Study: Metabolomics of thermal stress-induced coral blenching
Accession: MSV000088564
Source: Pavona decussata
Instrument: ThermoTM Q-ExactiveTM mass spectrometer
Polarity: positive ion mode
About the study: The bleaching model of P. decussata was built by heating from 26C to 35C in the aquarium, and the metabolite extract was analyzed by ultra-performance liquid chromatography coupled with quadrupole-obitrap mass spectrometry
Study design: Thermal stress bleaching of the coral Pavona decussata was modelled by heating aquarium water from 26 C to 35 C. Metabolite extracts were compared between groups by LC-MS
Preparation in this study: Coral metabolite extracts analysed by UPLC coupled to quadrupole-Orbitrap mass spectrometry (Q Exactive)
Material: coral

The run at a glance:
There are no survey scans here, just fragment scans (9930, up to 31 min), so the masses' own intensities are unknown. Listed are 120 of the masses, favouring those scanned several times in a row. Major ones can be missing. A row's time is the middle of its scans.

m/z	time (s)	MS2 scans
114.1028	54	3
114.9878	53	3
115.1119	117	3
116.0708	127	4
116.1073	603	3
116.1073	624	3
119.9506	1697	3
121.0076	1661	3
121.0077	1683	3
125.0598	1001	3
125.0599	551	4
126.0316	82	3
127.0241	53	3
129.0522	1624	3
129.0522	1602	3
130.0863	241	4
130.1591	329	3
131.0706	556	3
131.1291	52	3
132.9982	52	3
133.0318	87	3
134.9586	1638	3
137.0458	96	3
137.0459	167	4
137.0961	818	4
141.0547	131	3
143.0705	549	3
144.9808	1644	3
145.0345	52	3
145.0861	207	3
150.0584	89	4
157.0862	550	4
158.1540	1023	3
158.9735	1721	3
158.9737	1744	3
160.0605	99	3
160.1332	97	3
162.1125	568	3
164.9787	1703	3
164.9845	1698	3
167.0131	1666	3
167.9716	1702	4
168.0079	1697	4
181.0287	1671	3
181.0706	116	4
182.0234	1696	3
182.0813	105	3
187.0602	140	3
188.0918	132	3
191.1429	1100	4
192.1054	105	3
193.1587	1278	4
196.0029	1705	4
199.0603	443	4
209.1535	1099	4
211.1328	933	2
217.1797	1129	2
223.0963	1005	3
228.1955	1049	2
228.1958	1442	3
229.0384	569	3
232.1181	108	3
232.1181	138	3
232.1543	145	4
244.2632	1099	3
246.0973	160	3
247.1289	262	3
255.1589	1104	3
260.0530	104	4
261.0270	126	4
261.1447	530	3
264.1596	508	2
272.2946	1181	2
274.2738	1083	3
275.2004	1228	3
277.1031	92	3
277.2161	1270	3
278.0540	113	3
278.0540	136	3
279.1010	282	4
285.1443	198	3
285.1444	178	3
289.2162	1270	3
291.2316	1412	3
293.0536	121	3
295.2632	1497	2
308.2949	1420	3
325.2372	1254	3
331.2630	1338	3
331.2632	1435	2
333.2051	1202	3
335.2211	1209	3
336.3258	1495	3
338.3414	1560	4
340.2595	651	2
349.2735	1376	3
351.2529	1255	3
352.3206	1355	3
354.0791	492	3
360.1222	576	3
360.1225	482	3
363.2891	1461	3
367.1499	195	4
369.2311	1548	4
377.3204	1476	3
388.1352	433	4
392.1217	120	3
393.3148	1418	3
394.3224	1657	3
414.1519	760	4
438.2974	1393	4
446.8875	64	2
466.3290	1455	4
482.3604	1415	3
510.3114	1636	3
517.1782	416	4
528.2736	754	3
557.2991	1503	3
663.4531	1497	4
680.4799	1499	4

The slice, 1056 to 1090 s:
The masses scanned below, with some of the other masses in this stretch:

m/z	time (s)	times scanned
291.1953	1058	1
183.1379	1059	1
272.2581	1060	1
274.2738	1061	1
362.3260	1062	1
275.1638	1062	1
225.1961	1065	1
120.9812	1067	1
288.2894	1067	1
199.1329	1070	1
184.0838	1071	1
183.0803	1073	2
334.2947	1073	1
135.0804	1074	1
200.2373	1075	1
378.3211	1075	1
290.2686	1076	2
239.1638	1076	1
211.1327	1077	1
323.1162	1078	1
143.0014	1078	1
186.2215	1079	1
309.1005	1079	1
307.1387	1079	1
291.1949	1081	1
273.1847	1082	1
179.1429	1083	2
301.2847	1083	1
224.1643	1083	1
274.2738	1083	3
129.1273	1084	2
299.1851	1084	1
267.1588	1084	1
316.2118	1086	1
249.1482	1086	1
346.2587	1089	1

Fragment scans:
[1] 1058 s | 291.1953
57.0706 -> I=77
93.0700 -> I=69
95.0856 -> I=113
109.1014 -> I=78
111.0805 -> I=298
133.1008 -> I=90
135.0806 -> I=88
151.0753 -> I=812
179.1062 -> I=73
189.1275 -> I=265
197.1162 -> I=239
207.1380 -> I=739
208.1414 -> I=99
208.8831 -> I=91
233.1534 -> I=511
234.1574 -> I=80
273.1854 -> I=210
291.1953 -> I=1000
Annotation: The ion is C18H27O3+. Confidence 0.99.
Peaks: 291.1953: C18H27O3+ precursor; 273.1854: C18H25O2+ (H2O lost); 233.1534: C15H21O2+ (C3H6O lost); 207.1380: C13H19O2+ (C5H8O lost); 189.1275: C13H17O+; 179.1062: C11H15O2+; 151.0753: C9H11O2+; 135.0806: C9H11O+; 133.1008: C10H13+; 111.0805: C7H11O+; 109.1014: C8H13+; 95.0856: C7H11+; 93.0700: C7H9+; 57.0706: C4H9+

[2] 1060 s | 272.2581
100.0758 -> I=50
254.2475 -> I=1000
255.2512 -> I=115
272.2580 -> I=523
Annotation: Ion C16H34NO2+, likely [M+H]+ of C16H33NO2; structure open. Confidence 0.81.
Ranked candidates for C16H33NO2 [M+H]+: CCCCCCCCCCCCN1CCOC(O)C1 (in silico): 11%; not listed: 89%
Peaks: 272.2580: C16H34NO2+ precursor; 254.2475: C16H32NO+ (H2O lost); 100.0758: C5H10NO+

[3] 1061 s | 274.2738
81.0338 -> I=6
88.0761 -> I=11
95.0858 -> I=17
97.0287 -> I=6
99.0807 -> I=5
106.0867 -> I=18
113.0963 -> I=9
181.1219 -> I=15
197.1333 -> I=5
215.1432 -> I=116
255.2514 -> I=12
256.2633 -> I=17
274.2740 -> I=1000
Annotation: The ion is C16H36NO2+.

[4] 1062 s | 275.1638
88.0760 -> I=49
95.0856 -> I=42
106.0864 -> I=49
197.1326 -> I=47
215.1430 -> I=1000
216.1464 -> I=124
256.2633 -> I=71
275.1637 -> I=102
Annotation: Ion C17H23O3+, likely [M+H]+ of C17H22O3; structure open. Confidence 0.92.
Peaks: 275.1637: C17H23O3+ precursor; 215.1430: C15H19O+ (C2H4O2 lost); 197.1326: C15H17+ (C2H6O3 lost); 95.0856: C7H11+

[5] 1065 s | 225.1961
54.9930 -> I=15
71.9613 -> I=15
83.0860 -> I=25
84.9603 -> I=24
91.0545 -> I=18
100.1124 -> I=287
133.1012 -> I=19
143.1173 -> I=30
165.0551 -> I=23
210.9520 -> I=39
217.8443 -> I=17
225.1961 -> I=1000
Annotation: Tentatively Dicyclohexylurea, O=C(NC1CCCCC1)NC1CCCCC1 (C13H24N2O, [M+H]+). This scan alone may not settle the call. Confidence 0.59.
Ranked candidates for C13H24N2O [M+H]+: Dicyclohexylurea, O=C(NC1CCCCC1)NC1CCCCC1: 59%; not listed: 41%
Peaks: 225.1961: C13H25N2O+ precursor; 143.1173: C7H15N2O+ (C6H10 lost); 133.1012: C10H13+; 100.1124: C6H14N+; 91.0545: C7H7+; 83.0860: C6H11+

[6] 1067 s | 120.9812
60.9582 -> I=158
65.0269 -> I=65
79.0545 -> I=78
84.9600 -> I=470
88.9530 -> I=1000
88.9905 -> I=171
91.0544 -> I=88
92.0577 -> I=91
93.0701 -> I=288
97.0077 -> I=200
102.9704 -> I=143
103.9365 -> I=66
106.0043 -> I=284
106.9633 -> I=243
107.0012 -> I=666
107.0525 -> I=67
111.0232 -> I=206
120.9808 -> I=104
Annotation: Neutral losses: H2O to 102.9704, 2 H2O to 84.9600.

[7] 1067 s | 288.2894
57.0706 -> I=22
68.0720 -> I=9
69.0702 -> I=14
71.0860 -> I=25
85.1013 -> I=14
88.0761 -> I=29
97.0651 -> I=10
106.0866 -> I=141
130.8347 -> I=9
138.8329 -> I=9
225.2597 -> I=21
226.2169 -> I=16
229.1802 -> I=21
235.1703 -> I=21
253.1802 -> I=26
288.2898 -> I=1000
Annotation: The ion is C17H38NO2+. Confidence 0.99.
Peaks: 288.2898: C17H38NO2+ precursor; 226.2169: C14H28NO+; 97.0651: C6H9O+; 85.1013: C6H13+; 71.0860: C5H11+; 69.0702: C5H9+; 57.0706: C4H9+

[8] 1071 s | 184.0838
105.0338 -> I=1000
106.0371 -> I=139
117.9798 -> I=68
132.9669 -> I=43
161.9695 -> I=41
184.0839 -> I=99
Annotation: [M+H]+ of C13H10O, probably Benzophenone, O=C(c1ccccc1)c1ccccc1. Confidence 0.89. Likely class: Benzene and substituted derivatives. What was isolated is the M+1 isotope of that ion.

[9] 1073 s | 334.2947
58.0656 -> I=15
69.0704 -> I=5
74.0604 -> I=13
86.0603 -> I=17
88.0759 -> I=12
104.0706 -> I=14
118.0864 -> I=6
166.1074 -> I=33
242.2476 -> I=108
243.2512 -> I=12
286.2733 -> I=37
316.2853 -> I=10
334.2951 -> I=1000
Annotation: Ion C18H40NO4+, likely [M+H]+ of C18H39NO4; structure open. Confidence 0.93. Likely class: Organonitrogen compounds.
Ranked candidates for C18H39NO4 [M+H]+: CCCCCCCCCCCC[N+]([O-])(CCO)CCOCCO (in silico): 12%; 3-[2,3-dihydroxypropyl(dodecyl)amino]propane-1,2-diol, CCCCCCCCCCCCN(CC(O)CO)CC(O)CO: 11%; not listed: 77%
Peaks: 334.2951: C18H40NO4+ precursor; 316.2853: C18H38NO3+ (H2O lost); 242.2476: C15H32NO+ (C3H8O3 lost); 166.1074: C6H16NO4+; 118.0864: C5H12NO2+; 104.0706: C4H10NO2+; 88.0759: C4H10NO+; 86.0603: C4H8NO+; 74.0604: C3H8NO+; 69.0704: C5H9+; 58.0656: C3H8N+

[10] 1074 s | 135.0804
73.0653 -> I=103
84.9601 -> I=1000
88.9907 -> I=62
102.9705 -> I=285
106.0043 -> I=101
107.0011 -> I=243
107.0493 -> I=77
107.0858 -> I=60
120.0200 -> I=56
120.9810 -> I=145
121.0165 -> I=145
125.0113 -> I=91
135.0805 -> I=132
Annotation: Best ion formula, uncertain: C9H11O+. Much of the strong signal is not assigned to this ion.

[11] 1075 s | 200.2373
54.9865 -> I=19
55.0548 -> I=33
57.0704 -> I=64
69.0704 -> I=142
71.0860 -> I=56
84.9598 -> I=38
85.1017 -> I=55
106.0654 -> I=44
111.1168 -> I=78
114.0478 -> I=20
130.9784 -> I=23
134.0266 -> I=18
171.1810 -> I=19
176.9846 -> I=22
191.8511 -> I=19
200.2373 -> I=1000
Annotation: The ion is C13H30N+. Confidence 1.00.
Peaks: 200.2373: C13H30N+ precursor; 85.1017: C6H13+; 71.0860: C5H11+; 69.0704: C5H9+; 57.0704: C4H9+; 55.0548: C4H7+

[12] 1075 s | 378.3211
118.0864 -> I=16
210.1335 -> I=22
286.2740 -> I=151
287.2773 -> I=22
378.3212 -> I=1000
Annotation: The ion is C20H44NO5+. This scan alone may not settle the call. Confidence 0.94.
Ranked candidates for C20H44NO5 [M]+: CCCCCCCCCCCC[N+](CCO)(CC(O)CO)CC(O)CO (in silico): 16%; not listed: 84%
Peaks: 378.3212: C20H44NO5+ precursor; 286.2740: C17H36NO2+ (C3H8O3 lost); 210.1335: C8H20NO5+; 118.0864: C5H12NO2+

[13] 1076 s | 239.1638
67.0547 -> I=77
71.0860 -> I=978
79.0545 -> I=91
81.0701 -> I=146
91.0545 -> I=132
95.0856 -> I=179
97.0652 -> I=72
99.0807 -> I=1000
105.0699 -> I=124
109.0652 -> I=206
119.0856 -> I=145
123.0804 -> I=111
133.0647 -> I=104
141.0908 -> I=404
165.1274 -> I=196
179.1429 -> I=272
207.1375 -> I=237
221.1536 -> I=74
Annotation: The ion is C14H23O3+. Confidence 0.98.
Peaks: 221.1536: C14H21O2+ (H2O lost); 207.1375: C13H19O2+ (CH4O lost); 179.1429: C12H19O+ (C2H4O2 lost); 165.1274: C11H17O+ (C3H6O2 lost); 141.0908: C8H13O2+ (C6H10O lost); 123.0804: C8H11O+; 119.0856: C9H11+; 109.0652: C7H9O+; 105.0699: C8H9+; 99.0807: C6H11O+; 97.0652: C6H9O+; 95.0856: C7H11+; 91.0545: C7H7+; 81.0701: C6H9+; 79.0545: C6H7+; 71.0860: C5H11+; 67.0547: C5H7+

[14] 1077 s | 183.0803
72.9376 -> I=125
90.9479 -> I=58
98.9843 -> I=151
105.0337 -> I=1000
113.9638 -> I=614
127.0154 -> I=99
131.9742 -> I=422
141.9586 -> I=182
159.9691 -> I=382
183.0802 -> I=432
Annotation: The ion is C13H11O+. This scan alone may not settle the call. Much of the strong signal is not assigned to this ion.

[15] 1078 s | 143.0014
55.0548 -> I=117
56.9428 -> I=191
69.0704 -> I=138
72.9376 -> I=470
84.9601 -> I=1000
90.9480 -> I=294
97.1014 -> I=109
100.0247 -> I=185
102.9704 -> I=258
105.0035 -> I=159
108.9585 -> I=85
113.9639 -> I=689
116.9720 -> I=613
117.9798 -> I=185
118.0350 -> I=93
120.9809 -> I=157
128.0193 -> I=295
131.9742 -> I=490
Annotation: Reads as inorganic or metal-containing ion. Confidence 0.80.

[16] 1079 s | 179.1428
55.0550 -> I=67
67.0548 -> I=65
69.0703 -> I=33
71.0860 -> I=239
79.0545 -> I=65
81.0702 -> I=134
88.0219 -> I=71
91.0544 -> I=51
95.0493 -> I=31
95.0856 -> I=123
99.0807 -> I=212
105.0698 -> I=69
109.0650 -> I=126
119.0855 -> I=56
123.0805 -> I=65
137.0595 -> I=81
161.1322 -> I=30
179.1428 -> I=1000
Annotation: The ion is C12H19O+. Confidence 0.98.
Peaks: 179.1428: C12H19O+ precursor; 161.1322: C12H17+ (H2O lost); 123.0805: C8H11O+ (C4H8 lost); 119.0855: C9H11+ (C3H8O lost); 109.0650: C7H9O+ (C5H10 lost); 105.0698: C8H9+ (C4H10O lost); 99.0807: C6H11O+ (C6H8 lost); 95.0856: C7H11+ (C5H8O lost); 95.0493: C6H7O+ (C6H12 lost); 91.0544: C7H7+ (C5H12O lost); 81.0702: C6H9+ (C6H10O lost); 79.0545: C6H7+; 71.0860: C5H11+; 69.0703: C5H9+; 67.0548: C5H7+; 55.0550: C4H7+

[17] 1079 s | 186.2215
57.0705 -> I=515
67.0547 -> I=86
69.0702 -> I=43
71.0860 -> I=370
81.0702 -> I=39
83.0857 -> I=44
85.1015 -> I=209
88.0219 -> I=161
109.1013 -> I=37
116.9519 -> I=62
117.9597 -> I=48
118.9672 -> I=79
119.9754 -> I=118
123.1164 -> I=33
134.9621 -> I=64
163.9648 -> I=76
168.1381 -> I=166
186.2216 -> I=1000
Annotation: The ion is C12H28N+. Confidence 1.00. Likely class: Organonitrogen compounds.
Peaks: 186.2216: C12H28N+ precursor; 85.1015: C6H13+; 83.0857: C6H11+; 71.0860: C5H11+; 69.0702: C5H9+; 57.0705: C4H9+

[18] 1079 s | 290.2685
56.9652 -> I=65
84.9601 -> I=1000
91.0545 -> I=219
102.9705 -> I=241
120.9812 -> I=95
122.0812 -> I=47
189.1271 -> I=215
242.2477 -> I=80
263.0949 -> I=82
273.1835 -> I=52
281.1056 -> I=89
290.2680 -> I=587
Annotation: The ion is C16H36NO3+. This scan alone may not settle the call. Much of the strong signal is not assigned to this ion.

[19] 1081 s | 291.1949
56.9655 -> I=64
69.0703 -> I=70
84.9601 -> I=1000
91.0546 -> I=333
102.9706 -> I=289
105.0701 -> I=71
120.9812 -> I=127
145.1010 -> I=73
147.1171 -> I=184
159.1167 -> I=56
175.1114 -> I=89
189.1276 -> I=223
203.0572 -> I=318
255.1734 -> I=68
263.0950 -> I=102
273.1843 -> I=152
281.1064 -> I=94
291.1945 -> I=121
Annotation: Best ion formula, uncertain: C18H27O3+. Much of the strong signal is not assigned to this ion.

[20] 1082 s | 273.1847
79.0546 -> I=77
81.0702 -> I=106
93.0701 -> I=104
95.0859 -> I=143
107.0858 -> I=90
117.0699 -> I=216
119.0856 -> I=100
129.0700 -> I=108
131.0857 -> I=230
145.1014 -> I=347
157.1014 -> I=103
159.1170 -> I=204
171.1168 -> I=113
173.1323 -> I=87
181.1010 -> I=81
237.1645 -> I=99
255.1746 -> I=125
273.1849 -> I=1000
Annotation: The ion is C18H25O2+. Confidence 1.00.
Peaks: 273.1849: C18H25O2+ precursor; 255.1746: C18H23O+ (H2O lost); 237.1645: C18H21+ (2 H2O lost); 173.1323: C13H17+; 171.1168: C13H15+; 159.1170: C12H15+; 157.1014: C12H13+; 145.1014: C11H13+; 131.0857: C10H11+; 129.0700: C10H9+; 119.0856: C9H11+; 117.0699: C9H9+; 107.0858: C8H11+; 95.0859: C7H11+; 93.0701: C7H9+; 81.0702: C6H9+; 79.0546: C6H7+

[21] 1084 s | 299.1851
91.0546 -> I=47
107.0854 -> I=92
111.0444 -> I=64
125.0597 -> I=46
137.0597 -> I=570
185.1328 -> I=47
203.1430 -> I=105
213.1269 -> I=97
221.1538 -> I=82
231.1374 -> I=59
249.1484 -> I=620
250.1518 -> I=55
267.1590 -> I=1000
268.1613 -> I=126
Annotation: Ion C16H27O5+, likely [M+H]+ of C16H26O5; structure open. Confidence 0.95.
Ranked candidates for C16H26O5 [M+H]+: 9-(2-methoxy-3,4-dimethyl-5-oxofuran-2-yl)nonanoic acid, COC1(CCCCCCCCC(=O)O)OC(=O)C(C)=C1C (in silico): 13%; not listed: 87%
Peaks: 267.1590: C15H23O4+ (CH4O lost); 249.1484: C15H21O3+; 231.1374: C15H19O2+; 221.1538: C14H21O2+ (C2H6O3 lost); 213.1269: C15H17O+; 203.1430: C14H19O+; 185.1328: C14H17+; 137.0597: C8H9O2+; 125.0597: C7H9O2+; 111.0444: C6H7O2+; 107.0854: C8H11+; 91.0546: C7H7+

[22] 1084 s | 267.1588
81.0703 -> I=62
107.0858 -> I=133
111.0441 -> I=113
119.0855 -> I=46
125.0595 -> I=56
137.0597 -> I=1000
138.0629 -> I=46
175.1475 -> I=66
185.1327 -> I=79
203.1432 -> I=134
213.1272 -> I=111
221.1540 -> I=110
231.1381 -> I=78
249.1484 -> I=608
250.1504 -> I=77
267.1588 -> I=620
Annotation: The ion is C15H23O4+. Confidence 1.00.
Peaks: 267.1588: C15H23O4+ precursor; 249.1484: C15H21O3+ (H2O lost); 231.1381: C15H19O2+ (2 H2O lost); 221.1540: C14H21O2+ (CH2O2 lost); 213.1272: C15H17O+ (3 H2O lost); 203.1432: C14H19O+ (CH2O2 + H2O lost); 185.1327: C14H17+; 175.1475: C13H19+ (C2H4O4 lost); 137.0597: C8H9O2+; 125.0595: C7H9O2+; 119.0855: C9H11+; 111.0441: C6H7O2+; 107.0858: C8H11+; 81.0703: C6H9+

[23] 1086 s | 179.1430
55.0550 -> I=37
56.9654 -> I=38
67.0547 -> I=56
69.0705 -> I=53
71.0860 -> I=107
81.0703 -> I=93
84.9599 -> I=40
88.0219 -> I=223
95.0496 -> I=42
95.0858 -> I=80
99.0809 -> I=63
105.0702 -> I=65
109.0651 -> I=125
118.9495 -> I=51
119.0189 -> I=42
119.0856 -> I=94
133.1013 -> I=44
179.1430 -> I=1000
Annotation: The ion is C12H19O+. Confidence 0.98.
Peaks: 179.1430: C12H19O+ precursor; 133.1013: C10H13+ (C2H6O lost); 119.0856: C9H11+ (C3H8O lost); 109.0651: C7H9O+ (C5H10 lost); 105.0702: C8H9+ (C4H10O lost); 99.0809: C6H11O+ (C6H8 lost); 95.0858: C7H11+ (C5H8O lost); 95.0496: C6H7O+ (C6H12 lost); 81.0703: C6H9+ (C6H10O lost); 71.0860: C5H11+; 69.0705: C5H9+; 67.0547: C5H7+; 55.0550: C4H7+

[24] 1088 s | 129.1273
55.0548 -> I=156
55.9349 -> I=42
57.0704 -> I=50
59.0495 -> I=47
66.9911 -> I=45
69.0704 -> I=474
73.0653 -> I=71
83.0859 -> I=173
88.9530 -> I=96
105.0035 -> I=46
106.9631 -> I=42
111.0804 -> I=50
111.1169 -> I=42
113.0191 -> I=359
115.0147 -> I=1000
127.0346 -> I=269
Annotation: Ion C8H17O+, likely [M+H]+ of C8H16O; structure open. Much of the strong signal is not assigned to this ion.

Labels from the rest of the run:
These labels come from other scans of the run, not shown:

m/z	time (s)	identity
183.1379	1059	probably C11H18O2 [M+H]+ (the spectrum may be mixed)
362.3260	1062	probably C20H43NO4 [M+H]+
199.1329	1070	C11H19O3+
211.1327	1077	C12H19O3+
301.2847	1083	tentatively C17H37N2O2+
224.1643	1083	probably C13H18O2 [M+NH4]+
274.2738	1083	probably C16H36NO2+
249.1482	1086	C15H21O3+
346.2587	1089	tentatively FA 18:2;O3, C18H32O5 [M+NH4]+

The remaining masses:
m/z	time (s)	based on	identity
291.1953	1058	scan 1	C18H27O3+
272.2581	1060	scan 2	probably C16H33NO2 [M+H]+
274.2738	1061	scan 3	probably C16H36NO2+
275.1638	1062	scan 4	probably C17H22O3 [M+H]+
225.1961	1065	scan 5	tentatively Dicyclohexylurea, C13H24N2O [M+H]+, usually a lab contaminant
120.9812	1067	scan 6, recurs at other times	no label (perhaps background, or a peak's tail)
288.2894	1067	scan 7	C17H38NO2+
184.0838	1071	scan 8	perhaps an isotope peak of C13H11O+
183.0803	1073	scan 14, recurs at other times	probably C13H11O+ (the spectrum may be mixed) (perhaps background, or a peak's tail)
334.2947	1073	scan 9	probably C18H39NO4 [M+H]+
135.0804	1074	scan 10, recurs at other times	tentatively C9H11O+ (the spectrum may be mixed) (perhaps background, or a peak's tail)
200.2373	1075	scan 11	C13H30N+
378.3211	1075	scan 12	probably C20H44NO5+
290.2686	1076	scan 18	probably C16H36NO3+ (the spectrum may be mixed)
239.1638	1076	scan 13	C14H23O3+
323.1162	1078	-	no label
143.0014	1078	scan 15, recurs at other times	probably an inorganic or metal-containing ion (perhaps background, or a peak's tail)
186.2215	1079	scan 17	C12H28N+
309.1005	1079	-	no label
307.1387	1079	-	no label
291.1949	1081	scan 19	tentatively C18H27O3+ (the spectrum may be mixed)
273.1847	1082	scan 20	C18H25O2+
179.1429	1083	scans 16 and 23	C12H19O+
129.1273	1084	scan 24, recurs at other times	probably C8H16O [M+H]+ (the spectrum may be mixed) (perhaps background, or a peak's tail)
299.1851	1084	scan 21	probably C16H26O5 [M+H]+
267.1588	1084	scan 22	C15H23O4+
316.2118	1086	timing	probably [M+NH4]+ of the molecule that gives 299.1851 (C16H26O5)

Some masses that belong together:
- At 1084 s, 2 masses probably come from one molecule, C16H26O5: 299.1851 [M+H]+ and 316.2118 [M+NH4]+.